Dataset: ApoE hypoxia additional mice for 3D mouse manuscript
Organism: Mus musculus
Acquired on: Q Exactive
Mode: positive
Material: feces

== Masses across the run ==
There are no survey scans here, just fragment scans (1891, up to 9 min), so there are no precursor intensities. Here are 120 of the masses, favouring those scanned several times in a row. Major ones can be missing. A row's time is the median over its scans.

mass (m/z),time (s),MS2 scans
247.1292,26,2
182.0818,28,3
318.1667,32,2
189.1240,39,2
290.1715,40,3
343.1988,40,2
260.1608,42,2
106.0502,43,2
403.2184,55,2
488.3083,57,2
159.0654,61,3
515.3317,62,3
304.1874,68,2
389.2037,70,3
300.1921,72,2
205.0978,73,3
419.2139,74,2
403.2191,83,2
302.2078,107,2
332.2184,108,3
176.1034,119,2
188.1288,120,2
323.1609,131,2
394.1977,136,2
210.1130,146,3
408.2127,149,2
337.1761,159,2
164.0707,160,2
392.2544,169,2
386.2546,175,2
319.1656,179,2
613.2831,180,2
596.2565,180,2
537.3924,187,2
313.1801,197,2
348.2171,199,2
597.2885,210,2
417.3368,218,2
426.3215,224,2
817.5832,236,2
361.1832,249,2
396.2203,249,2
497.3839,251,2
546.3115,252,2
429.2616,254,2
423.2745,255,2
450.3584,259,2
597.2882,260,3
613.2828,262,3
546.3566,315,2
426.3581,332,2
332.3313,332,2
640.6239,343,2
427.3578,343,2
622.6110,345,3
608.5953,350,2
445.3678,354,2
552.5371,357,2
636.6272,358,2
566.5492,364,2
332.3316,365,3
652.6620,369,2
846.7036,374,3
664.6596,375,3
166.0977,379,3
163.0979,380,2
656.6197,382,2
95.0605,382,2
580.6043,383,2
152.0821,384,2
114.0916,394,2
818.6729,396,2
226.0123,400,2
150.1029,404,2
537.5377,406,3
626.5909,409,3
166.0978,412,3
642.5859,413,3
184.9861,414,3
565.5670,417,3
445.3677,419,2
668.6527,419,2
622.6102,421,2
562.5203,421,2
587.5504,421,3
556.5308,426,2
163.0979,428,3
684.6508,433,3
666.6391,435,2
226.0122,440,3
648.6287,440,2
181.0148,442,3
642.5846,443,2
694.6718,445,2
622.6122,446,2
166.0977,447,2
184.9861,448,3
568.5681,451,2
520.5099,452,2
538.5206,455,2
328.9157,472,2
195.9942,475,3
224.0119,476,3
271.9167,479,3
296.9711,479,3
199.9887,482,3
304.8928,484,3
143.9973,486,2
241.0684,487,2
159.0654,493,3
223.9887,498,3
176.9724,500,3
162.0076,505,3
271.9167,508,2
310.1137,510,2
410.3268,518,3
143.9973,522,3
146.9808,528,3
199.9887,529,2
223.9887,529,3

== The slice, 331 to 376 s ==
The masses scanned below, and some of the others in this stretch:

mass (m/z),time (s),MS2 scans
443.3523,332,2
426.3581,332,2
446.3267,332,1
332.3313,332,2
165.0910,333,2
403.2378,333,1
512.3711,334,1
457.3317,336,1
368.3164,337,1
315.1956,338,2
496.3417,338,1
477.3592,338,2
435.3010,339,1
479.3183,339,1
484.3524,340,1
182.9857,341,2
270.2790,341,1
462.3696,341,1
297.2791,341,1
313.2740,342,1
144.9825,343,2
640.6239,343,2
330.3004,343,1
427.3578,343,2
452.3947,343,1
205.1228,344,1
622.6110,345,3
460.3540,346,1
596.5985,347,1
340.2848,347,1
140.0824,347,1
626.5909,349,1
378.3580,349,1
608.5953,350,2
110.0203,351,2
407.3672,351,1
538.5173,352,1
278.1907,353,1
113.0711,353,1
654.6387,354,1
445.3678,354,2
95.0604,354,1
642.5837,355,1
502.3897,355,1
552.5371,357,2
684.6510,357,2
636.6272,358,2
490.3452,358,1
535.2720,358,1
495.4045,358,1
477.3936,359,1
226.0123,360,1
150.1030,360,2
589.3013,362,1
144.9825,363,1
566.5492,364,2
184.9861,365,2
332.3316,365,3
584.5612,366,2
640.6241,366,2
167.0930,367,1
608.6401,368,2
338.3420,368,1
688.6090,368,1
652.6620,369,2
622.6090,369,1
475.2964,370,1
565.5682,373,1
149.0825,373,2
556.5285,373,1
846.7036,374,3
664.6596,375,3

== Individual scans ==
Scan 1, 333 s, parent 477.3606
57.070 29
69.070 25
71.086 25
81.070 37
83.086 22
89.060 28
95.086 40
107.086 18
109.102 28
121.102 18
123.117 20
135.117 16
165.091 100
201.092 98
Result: C29H49O5+; most likely C29H48O5 as [M+H]+. No structure assigned. Likely class: Prenol lipids.
Peak assignments: 201.092: C13H13O2+; 165.091: C10H13O2+; 135.117: C10H15+; 123.117: C9H15+; 121.102: C9H13+; 109.102: C8H13+; 107.086: C8H11+; 95.086: C7H11+; 83.086: C6H11+; 81.070: C6H9+; 71.086: C5H11+; 69.070: C5H9+; 57.070: C4H9+
Structure candidates for C29H48O5 [M+H]+, most likely first: 17% CC1=C(C)C(=O)C(CCC(C)(O)CCCC(C)CCCC(C)CCCC(C)C(=O)O)=C(C)C1=O; 83% other

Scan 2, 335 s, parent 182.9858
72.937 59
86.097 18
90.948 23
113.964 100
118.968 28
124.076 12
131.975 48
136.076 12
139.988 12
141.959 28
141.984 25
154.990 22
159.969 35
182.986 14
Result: Reads as inorganic or metal-containing ion.

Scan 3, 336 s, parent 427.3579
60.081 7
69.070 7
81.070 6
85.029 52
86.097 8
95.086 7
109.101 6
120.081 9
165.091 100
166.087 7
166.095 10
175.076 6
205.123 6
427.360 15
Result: Best ion formula, uncertain: C29H47O2+.
Peak assignments: 427.360: precursor; 205.123: C13H17O2+; 175.076: C11H11O2+; 165.091: C10H13O2+; 109.101: C8H13+; 95.086: C7H11+; 85.029: C4H5O2+; 81.070: C6H9+; 69.070: C5H9+
Structure candidates for C29H46O2 [M+H]+, most likely first: 45% CC(C)=CCCC(C)=CCCC(C)CCCC1(C)CCc2c(C)c(O)c(C)c(C)c2O1; 55% other

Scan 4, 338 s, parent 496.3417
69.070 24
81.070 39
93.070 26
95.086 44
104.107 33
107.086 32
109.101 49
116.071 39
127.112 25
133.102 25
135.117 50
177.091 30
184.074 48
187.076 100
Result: Level 3: LPC 16:0 | C24H50NO7P | [M+H]+.
Peak assignments: 187.076: C12H11O2+; 184.074: C5H15NO4P+; 177.091: C11H13O2+; 135.117: C10H15+; 133.102: C10H13+; 127.112: C8H15O+; 116.071: C5H10NO2+; 109.101: C8H13+; 107.086: C8H11+; 104.107: C5H14NO+; 95.086: C7H11+; 93.070: C7H9+; 81.070: C6H9+; 69.070: C5H9+

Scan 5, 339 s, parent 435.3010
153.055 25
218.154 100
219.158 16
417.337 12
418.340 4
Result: Best ion formula, uncertain: C28H39N2O2+.
Peak assignments: 218.154: C14H20NO+

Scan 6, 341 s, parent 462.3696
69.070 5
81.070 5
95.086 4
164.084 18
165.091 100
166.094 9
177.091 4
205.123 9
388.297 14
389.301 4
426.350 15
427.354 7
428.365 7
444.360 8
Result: Mass differences fit 2 H2O to 426.350. Tentative formulas, best first: C27H48N3O3+ 0.89; C25H53NO4P+ 0.11. Top candidate: [M+H]+ of C27H47N3O3. Assuming C27H48N3O3+: assigned product ions: 444.360 C27H46N3O2+, 426.350 C27H44N3O+, 388.297 C23H38N3O2+, 205.123 C13H17O2+, 165.091 C10H13O2+, 95.086 C7H11+, 81.070 C6H9+, 69.070 C5H9+. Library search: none.

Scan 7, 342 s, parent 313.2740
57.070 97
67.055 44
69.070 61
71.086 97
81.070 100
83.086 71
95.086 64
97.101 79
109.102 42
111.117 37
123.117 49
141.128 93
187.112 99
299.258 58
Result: C19H37O3+; most likely C19H36O3 as [M+H]+. No structure assigned. Likely class: Fatty Acyls.
Peak assignments: 299.258: C18H35O3+ loss of CH2; 141.128: C9H17O+ loss of C10H20O2; 123.117: C9H15+ loss of C10H22O3; 111.117: C8H15+; 109.102: C8H13+; 97.101: C7H13+; 95.086: C7H11+; 83.086: C6H11+; 81.070: C6H9+; 71.086: C5H11+; 69.070: C5H9+; 67.055: C5H7+; 57.070: C4H9+
Structure candidates for C19H36O3 [M+H]+, most likely first: 12% Methyl 10-oxooctadecanoate, CCCCCCCCC(=O)CCCCCCCCC(=O)OC; 88% other

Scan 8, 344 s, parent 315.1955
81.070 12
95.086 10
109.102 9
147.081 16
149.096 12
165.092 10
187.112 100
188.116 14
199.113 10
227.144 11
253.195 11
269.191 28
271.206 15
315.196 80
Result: [M+H]+ of C20H26O3; a weak lead is CC(C)c1ccc2c(c1)C(=O)CC1C(C)(C(=O)O)CCCC21C or something close to it. Likely class: Prenol lipids.
Peak assignments: 315.196: precursor; 271.206: C19H27O+ loss of CO2; 269.191: C19H25O+ loss of CH2O2; 253.195: C19H25+ loss of CH2O3; 227.144: C16H19O+ loss of C4H8O2; 199.113: C14H15O+ loss of C6H12O2; 187.112: C13H15O+ loss of C7H12O2; 165.092: C10H13O2+ loss of C10H14O; 149.096: C10H13O+ loss of C10H14O2; 147.081: C10H11O+ loss of C10H16O2; 109.102: C8H13+; 95.086: C7H11+; 81.070: C6H9+
Structure candidates for C20H26O3 [M+H]+, most likely first: 46% CC(C)c1ccc2c(c1)C(=O)CC1C(C)(C(=O)O)CCCC21C; 8% CC(C)c1ccc2c(c1)C(=O)CC1C(C)(OC=O)CCCC21C; 6% 12-Oxograndiflorenic acid, C=C1CC23CCC4C(C)(C(=O)O)CCCC4(C)C2=CC(=O)C1C3; 5% CC(C)c1ccc2c(c1)CC(=O)C1C(C)(C(=O)O)CCCC21C; 4% CC(C)c1ccc2c(c1)C(=O)CC1(C)C(C(=O)O)CCCC21C; 31% other

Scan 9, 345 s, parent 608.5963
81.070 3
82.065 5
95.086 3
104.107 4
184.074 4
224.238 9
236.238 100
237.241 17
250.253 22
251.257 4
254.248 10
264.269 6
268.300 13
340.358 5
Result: C39H78NO3+; most likely C39H77NO3 as [M+H]+. No structure assigned. Likely class: Sphingolipids.
Peak assignments: 340.358: C22H46NO+; 268.300: C18H38N+; 264.269: C18H34N+; 254.248: C16H32NO+; 250.253: C17H32N+; 236.238: C16H30N+; 224.238: C15H30N+; 82.065: C5H8N+

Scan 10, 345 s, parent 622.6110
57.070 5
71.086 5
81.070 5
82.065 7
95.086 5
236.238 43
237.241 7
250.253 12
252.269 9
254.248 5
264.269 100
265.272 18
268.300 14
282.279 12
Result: ceramide; Cer 40:1;O2; C40H79NO3; [M+H]+.
Peak assignments: 282.279: C18H36NO+; 268.300: C18H38N+; 264.269: C18H34N+; 254.248: C16H32NO+; 252.269: C17H34N+; 250.253: C17H32N+; 236.238: C16H30N+; 95.086: C7H11+; 82.065: C5H8N+; 81.070: C6H9+; 71.086: C5H11+; 57.070: C4H9+

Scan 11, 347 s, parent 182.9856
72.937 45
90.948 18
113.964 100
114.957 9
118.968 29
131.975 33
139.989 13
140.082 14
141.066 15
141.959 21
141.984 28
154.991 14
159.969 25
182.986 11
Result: Reads as inorganic or metal-containing ion.

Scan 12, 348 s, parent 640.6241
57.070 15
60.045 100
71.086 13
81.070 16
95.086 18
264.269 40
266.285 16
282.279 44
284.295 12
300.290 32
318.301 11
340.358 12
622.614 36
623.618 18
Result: A weak lead: Cer 40:0;O3, C40H81NO4, [M+H]+.
Peak assignments: 622.614: C40H80NO3+ loss of H2O; 340.358: C22H46NO+; 318.301: C18H40NO3+; 300.290: C18H38NO2+; 284.295: C18H38NO+; 282.279: C18H36NO+; 266.285: C18H36N+; 264.269: C18H34N+; 95.086: C7H11+; 81.070: C6H9+; 71.086: C5H11+; 60.045: C2H6NO+; 57.070: C4H9+

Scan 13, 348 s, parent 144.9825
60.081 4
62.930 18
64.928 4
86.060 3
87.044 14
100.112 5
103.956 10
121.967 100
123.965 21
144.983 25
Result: Reads as inorganic or metal-containing ion.

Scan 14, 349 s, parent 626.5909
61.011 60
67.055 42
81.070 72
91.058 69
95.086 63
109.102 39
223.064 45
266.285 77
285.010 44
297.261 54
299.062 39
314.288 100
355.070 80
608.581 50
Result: Best ion formula, uncertain: C39H80NO2S+.
Peak assignments: 608.581: C39H78NOS+ loss of H2O; 314.288: C19H40NS+; 297.261: C19H37S+; 266.285: C18H36N+; 109.102: C8H13+; 95.086: C7H11+; 91.058: C4H11S+; 81.070: C6H9+; 67.055: C5H7+; 61.011: C2H5S+
Structure candidates for C39H79NO2S [M+H]+, most likely first: 12% CCCCCCCCCCCCCCCCCCCC(=O)NC(CSC)C(O)CCCCCCCCCCCCCCC (in silico); 88% other

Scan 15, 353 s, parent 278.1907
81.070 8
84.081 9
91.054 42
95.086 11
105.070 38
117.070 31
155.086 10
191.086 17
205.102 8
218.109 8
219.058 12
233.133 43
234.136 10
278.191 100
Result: C20H23N, [M+H]+: Amitriptyline or an isomer (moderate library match). C1(=CCCN(C)C)c2ccccc2CCc2ccccc21. (Benzenoids / Dibenzocycloheptenes).
Peak assignments: 278.191: precursor; 233.133: C18H17+ loss of C2H7N; 218.109: C17H14+•; 205.102: C16H13+ loss of C4H11N; 191.086: C15H11+ loss of C5H13N; 155.086: C12H11+ loss of C8H13N; 117.070: C9H9+ loss of C11H15N; 105.070: C8H9+ loss of C12H15N; 91.054: C7H7+ loss of C13H17N; 84.081: C5H10N+ loss of C15H14

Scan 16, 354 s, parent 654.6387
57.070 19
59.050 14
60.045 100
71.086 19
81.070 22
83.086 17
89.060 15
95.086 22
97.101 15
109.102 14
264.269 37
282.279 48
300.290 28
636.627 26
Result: A weak lead: Cer 41:0;O3, C41H83NO4, [M+H]+.
Peak assignments: 300.290: C18H38NO2+; 282.279: C18H36NO+; 264.269: C18H34N+; 109.102: C8H13+; 97.101: C7H13+; 95.086: C7H11+; 83.086: C6H11+; 81.070: C6H9+; 71.086: C5H11+; 60.045: C2H6NO+; 59.050: C3H7O+; 57.070: C4H9+

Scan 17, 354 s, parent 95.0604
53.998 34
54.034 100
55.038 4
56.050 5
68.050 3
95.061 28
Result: Composition C5H7N2+; not identified further.
Peak assignments: 95.061: precursor; 56.050: C3H6N+ loss of C2HN; 54.034: C3H4N+ loss of C2H3N

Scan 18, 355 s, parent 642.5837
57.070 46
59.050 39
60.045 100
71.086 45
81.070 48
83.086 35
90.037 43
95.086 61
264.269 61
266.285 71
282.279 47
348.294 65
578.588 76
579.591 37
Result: C39H80NO3S+; most likely C39H79NO3S as [M+H]+. No structure assigned.
Peak assignments: 578.588: C38H76NO2+ loss of CH4OS; 348.294: C19H42NO2S+; 282.279: C18H36NO+; 266.285: C18H36N+; 264.269: C18H34N+; 95.086: C7H11+; 90.037: C3H8NS+; 83.086: C6H11+; 81.070: C6H9+; 71.086: C5H11+; 60.045: C2H6NO+; 59.050: C3H7O+; 57.070: C4H9+

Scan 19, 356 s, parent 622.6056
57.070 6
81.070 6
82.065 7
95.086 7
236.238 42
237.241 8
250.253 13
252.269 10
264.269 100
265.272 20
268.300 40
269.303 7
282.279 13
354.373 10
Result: Appears at about the same time as scan 12, and together they fit one molecule, C40H81NO4, as [M+H]+ there and [M+H-H2O]+ here. Without that clue: Fragments with one fitting formula: 95.086 C7H11+, 82.065 C5H8N+, 81.070 C6H9+, 57.070 C4H9+. Formula: undetermined. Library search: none.

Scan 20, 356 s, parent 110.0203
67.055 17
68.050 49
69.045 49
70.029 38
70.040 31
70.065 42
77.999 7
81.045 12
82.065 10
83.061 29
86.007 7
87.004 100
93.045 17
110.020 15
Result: Fragments with one fitting formula: 70.029 C3H4NO+. Formula: undetermined. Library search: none.

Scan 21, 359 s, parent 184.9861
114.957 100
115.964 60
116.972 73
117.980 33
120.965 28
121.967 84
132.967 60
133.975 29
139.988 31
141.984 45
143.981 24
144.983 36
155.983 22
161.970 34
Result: Reads as inorganic or metal-containing ion.

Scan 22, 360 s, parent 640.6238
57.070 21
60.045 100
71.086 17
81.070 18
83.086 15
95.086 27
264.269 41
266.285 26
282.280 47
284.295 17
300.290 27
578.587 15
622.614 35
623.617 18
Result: A weak lead: Cer 40:0;O3, C40H81NO4, [M+H]+.
Peak assignments: 622.614: C40H80NO3+ loss of H2O; 578.587: C38H76NO2+ loss of C2H6O2; 300.290: C18H38NO2+; 284.295: C18H38NO+; 282.280: C18H36NO+; 266.285: C18H36N+; 264.269: C18H34N+; 95.086: C7H11+; 83.086: C6H11+; 81.070: C6H9+; 71.086: C5H11+; 60.045: C2H6NO+; 57.070: C4H9+

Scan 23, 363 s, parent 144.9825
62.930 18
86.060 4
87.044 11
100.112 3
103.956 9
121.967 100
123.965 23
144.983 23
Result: Reads as inorganic or metal-containing ion.

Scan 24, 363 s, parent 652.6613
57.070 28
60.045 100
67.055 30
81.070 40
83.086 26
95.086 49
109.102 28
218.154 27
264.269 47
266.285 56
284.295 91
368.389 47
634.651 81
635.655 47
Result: A weak lead: Cer 42:0;O2, C42H85NO3, [M+H]+.
Peak assignments: 634.651: C42H84NO2+ loss of H2O; 368.389: C24H50NO+; 284.295: C18H38NO+; 266.285: C18H36N+; 264.269: C18H34N+; 109.102: C8H13+; 95.086: C7H11+; 83.086: C6H11+; 81.070: C6H9+; 67.055: C5H7+; 60.045: C2H6NO+; 57.070: C4H9+

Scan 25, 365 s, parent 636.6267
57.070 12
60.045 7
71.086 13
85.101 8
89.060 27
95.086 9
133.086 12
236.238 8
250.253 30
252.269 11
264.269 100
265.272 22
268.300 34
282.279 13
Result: Comes out with scan 16, and together they fit one molecule, C41H83NO4, as [M+H]+ there and [M+H-H2O]+ here. Going by this scan only: Level 3: Cer 18:1;O2/23:0 | C41H81NO3 | [M+H]+.
Peak assignments: 282.279: C18H36NO+; 268.300: C18H38N+; 264.269: C18H34N+; 252.269: C17H34N+; 250.253: C17H32N+; 236.238: C16H30N+; 95.086: C7H11+; 85.101: C6H13+; 71.086: C5H11+; 60.045: C2H6NO+; 57.070: C4H9+

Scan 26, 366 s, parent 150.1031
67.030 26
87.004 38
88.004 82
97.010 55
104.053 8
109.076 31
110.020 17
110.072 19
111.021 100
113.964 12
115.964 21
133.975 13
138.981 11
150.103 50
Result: Best ion formula, uncertain: C8H12N3+. The call may need more than this one scan. Some main peaks are unassigned, so the spectrum may be mixed.

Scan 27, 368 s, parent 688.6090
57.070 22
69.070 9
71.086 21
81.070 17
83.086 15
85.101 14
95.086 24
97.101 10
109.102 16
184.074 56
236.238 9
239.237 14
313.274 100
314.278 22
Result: Tentative formulas, best first: C40H82NO7+ 0.87. Assuming C40H82NO7+: peaks explained: 313.274 C19H37O3+, 239.237 C16H31O+, 236.238 C16H30N+, 109.102 C8H13+, 97.101 C7H13+, 95.086 C7H11+, 85.101 C6H13+, 83.086 C6H11+, 81.070 C6H9+, 71.086 C5H11+, 69.070 C5H9+, 57.070 C4H9+. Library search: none.

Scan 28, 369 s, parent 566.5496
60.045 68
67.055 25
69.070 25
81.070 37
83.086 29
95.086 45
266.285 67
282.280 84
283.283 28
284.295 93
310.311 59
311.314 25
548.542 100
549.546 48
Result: Composition C36H72NO3+; not identified further. Likely class: Sphingolipids. A better scan would help confirm this.
Peak assignments: 548.542: C36H70NO2+ loss of H2O; 310.311: C20H40NO+; 284.295: C18H38NO+; 282.280: C18H36NO+; 266.285: C18H36N+; 95.086: C7H11+; 83.086: C6H11+; 81.070: C6H9+; 69.070: C5H9+; 67.055: C5H7+; 60.045: C2H6NO+

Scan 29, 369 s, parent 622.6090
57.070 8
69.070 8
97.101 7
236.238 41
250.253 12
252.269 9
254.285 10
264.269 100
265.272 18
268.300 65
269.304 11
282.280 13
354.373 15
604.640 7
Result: Fragments with one fitting formula: 97.101 C7H13+, 69.070 C5H9+, 57.070 C4H9+. Formula: undetermined. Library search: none.

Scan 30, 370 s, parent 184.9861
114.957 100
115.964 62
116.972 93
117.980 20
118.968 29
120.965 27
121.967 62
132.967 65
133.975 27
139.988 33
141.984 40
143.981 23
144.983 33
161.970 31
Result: Reads as inorganic or metal-containing ion.

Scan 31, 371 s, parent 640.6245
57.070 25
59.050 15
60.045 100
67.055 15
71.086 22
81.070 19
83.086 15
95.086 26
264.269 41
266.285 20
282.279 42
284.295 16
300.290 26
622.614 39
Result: A weak lead: Cer 40:0;O3, C40H81NO4, [M+H]+.
Peak assignments: 622.614: C40H80NO3+ loss of H2O; 300.290: C18H38NO2+; 284.295: C18H38NO+; 282.279: C18H36NO+; 266.285: C18H36N+; 264.269: C18H34N+; 95.086: C7H11+; 83.086: C6H11+; 81.070: C6H9+; 71.086: C5H11+; 67.055: C5H7+; 60.045: C2H6NO+; 59.050: C3H7O+; 57.070: C4H9+

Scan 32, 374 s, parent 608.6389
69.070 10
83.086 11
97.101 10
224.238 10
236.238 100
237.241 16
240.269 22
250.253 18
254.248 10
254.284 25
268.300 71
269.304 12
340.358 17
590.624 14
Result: Fragments with one fitting formula: 97.101 C7H13+, 83.086 C6H11+, 69.070 C5H9+. Formula: undetermined. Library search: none.

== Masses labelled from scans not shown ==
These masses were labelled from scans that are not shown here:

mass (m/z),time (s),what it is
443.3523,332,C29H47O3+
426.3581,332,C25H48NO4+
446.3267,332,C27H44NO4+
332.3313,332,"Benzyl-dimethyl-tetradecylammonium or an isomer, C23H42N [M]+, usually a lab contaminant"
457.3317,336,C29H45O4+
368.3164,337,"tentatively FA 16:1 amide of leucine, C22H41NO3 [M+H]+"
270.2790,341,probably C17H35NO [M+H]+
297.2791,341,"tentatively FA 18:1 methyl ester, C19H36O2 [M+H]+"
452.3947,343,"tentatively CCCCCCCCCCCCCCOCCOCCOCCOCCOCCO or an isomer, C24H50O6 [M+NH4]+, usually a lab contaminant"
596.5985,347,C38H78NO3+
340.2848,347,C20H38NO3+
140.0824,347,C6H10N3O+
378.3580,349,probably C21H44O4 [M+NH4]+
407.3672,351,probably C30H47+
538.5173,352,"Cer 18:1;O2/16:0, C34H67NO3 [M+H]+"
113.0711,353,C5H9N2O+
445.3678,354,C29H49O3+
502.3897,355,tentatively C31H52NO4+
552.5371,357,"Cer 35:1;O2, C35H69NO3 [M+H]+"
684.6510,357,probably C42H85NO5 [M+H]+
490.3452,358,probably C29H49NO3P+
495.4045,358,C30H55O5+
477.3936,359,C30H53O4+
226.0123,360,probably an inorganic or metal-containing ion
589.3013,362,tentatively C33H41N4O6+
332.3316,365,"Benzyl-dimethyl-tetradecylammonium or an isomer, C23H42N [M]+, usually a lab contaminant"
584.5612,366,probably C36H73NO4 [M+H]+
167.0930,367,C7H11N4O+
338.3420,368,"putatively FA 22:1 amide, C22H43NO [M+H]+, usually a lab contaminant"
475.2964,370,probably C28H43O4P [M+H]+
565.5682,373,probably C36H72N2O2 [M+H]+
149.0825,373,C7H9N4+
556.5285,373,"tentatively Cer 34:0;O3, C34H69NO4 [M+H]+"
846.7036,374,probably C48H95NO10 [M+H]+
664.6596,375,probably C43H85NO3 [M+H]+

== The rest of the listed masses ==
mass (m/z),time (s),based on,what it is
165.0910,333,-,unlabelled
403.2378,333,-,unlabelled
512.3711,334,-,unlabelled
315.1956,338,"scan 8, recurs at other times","tentatively CC(C)c1ccc2c(c1)C(=O)CC1C(C)(C(=O)O)CCCC21C or an isomer, C20H26O3 [M+H]+ (perhaps background, or a peak's tail)"
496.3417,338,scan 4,"LPC 16:0, C24H50NO7P [M+H]+"
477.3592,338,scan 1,probably C29H48O5 [M+H]+
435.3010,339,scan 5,tentatively C28H39N2O2+
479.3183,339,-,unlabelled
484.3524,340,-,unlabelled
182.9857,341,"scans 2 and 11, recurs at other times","probably an inorganic or metal-containing ion (perhaps background, or a peak's tail)"
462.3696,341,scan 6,unlabelled
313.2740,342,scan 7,probably C19H36O3 [M+H]+
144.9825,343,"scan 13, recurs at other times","probably an inorganic or metal-containing ion (perhaps background, or a peak's tail)"
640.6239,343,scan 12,"tentatively Cer 40:0;O3, C40H81NO4 [M+H]+"
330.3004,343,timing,probably [M+NH4]+ of the molecule that gives 313.2740 (C19H36O3)
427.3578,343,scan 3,tentatively C29H47O2+
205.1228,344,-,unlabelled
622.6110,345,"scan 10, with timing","Cer 40:1;O2, C40H79NO3 [M+H]+, though it may just be [M+H-H2O]+ of the molecule that gives 640.6239 (tentatively Cer 40:0;O3)"
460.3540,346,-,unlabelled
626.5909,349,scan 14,tentatively C39H80NO2S+
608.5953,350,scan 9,probably C39H77NO3 [M+H]+
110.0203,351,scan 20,unlabelled
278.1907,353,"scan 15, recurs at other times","tentatively Amitriptyline or an isomer, C20H23N [M+H]+ (perhaps background, or a peak's tail)"
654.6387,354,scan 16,"tentatively Cer 41:0;O3, C41H83NO4 [M+H]+"
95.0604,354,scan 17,C5H7N2+
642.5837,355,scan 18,probably C39H79NO3S [M+H]+
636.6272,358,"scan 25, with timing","Cer 18:1;O2/23:0, C41H81NO3 [M+H]+, though it may just be [M+H-H2O]+ of the molecule that gives 654.6387 (tentatively Cer 41:0;O3)"
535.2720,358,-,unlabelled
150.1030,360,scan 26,tentatively C8H12N3+ (the spectrum may be mixed)
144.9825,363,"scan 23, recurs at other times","probably an inorganic or metal-containing ion (perhaps background, or a peak's tail)"
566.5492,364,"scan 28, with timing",probably [M+H-H2O]+ of the molecule that gives 584.5612 (C36H73NO4)
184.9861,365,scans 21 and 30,probably an inorganic or metal-containing ion
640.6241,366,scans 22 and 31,"tentatively Cer 40:0;O3, C40H81NO4 [M+H]+"
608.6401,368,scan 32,unlabelled
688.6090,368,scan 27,unlabelled
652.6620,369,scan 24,"tentatively Cer 42:0;O2, C42H85NO3 [M+H]+"
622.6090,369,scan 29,unlabelled

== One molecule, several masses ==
- At 342 s, 2 masses probably come from one molecule, C19H36O3: 313.2740 [M+H]+ and 330.3004 [M+NH4]+.
- At 366 s, 2 masses probably come from one molecule, C36H73NO4: 584.5612 [M+H]+ and 566.5492 [M+H-H2O]+.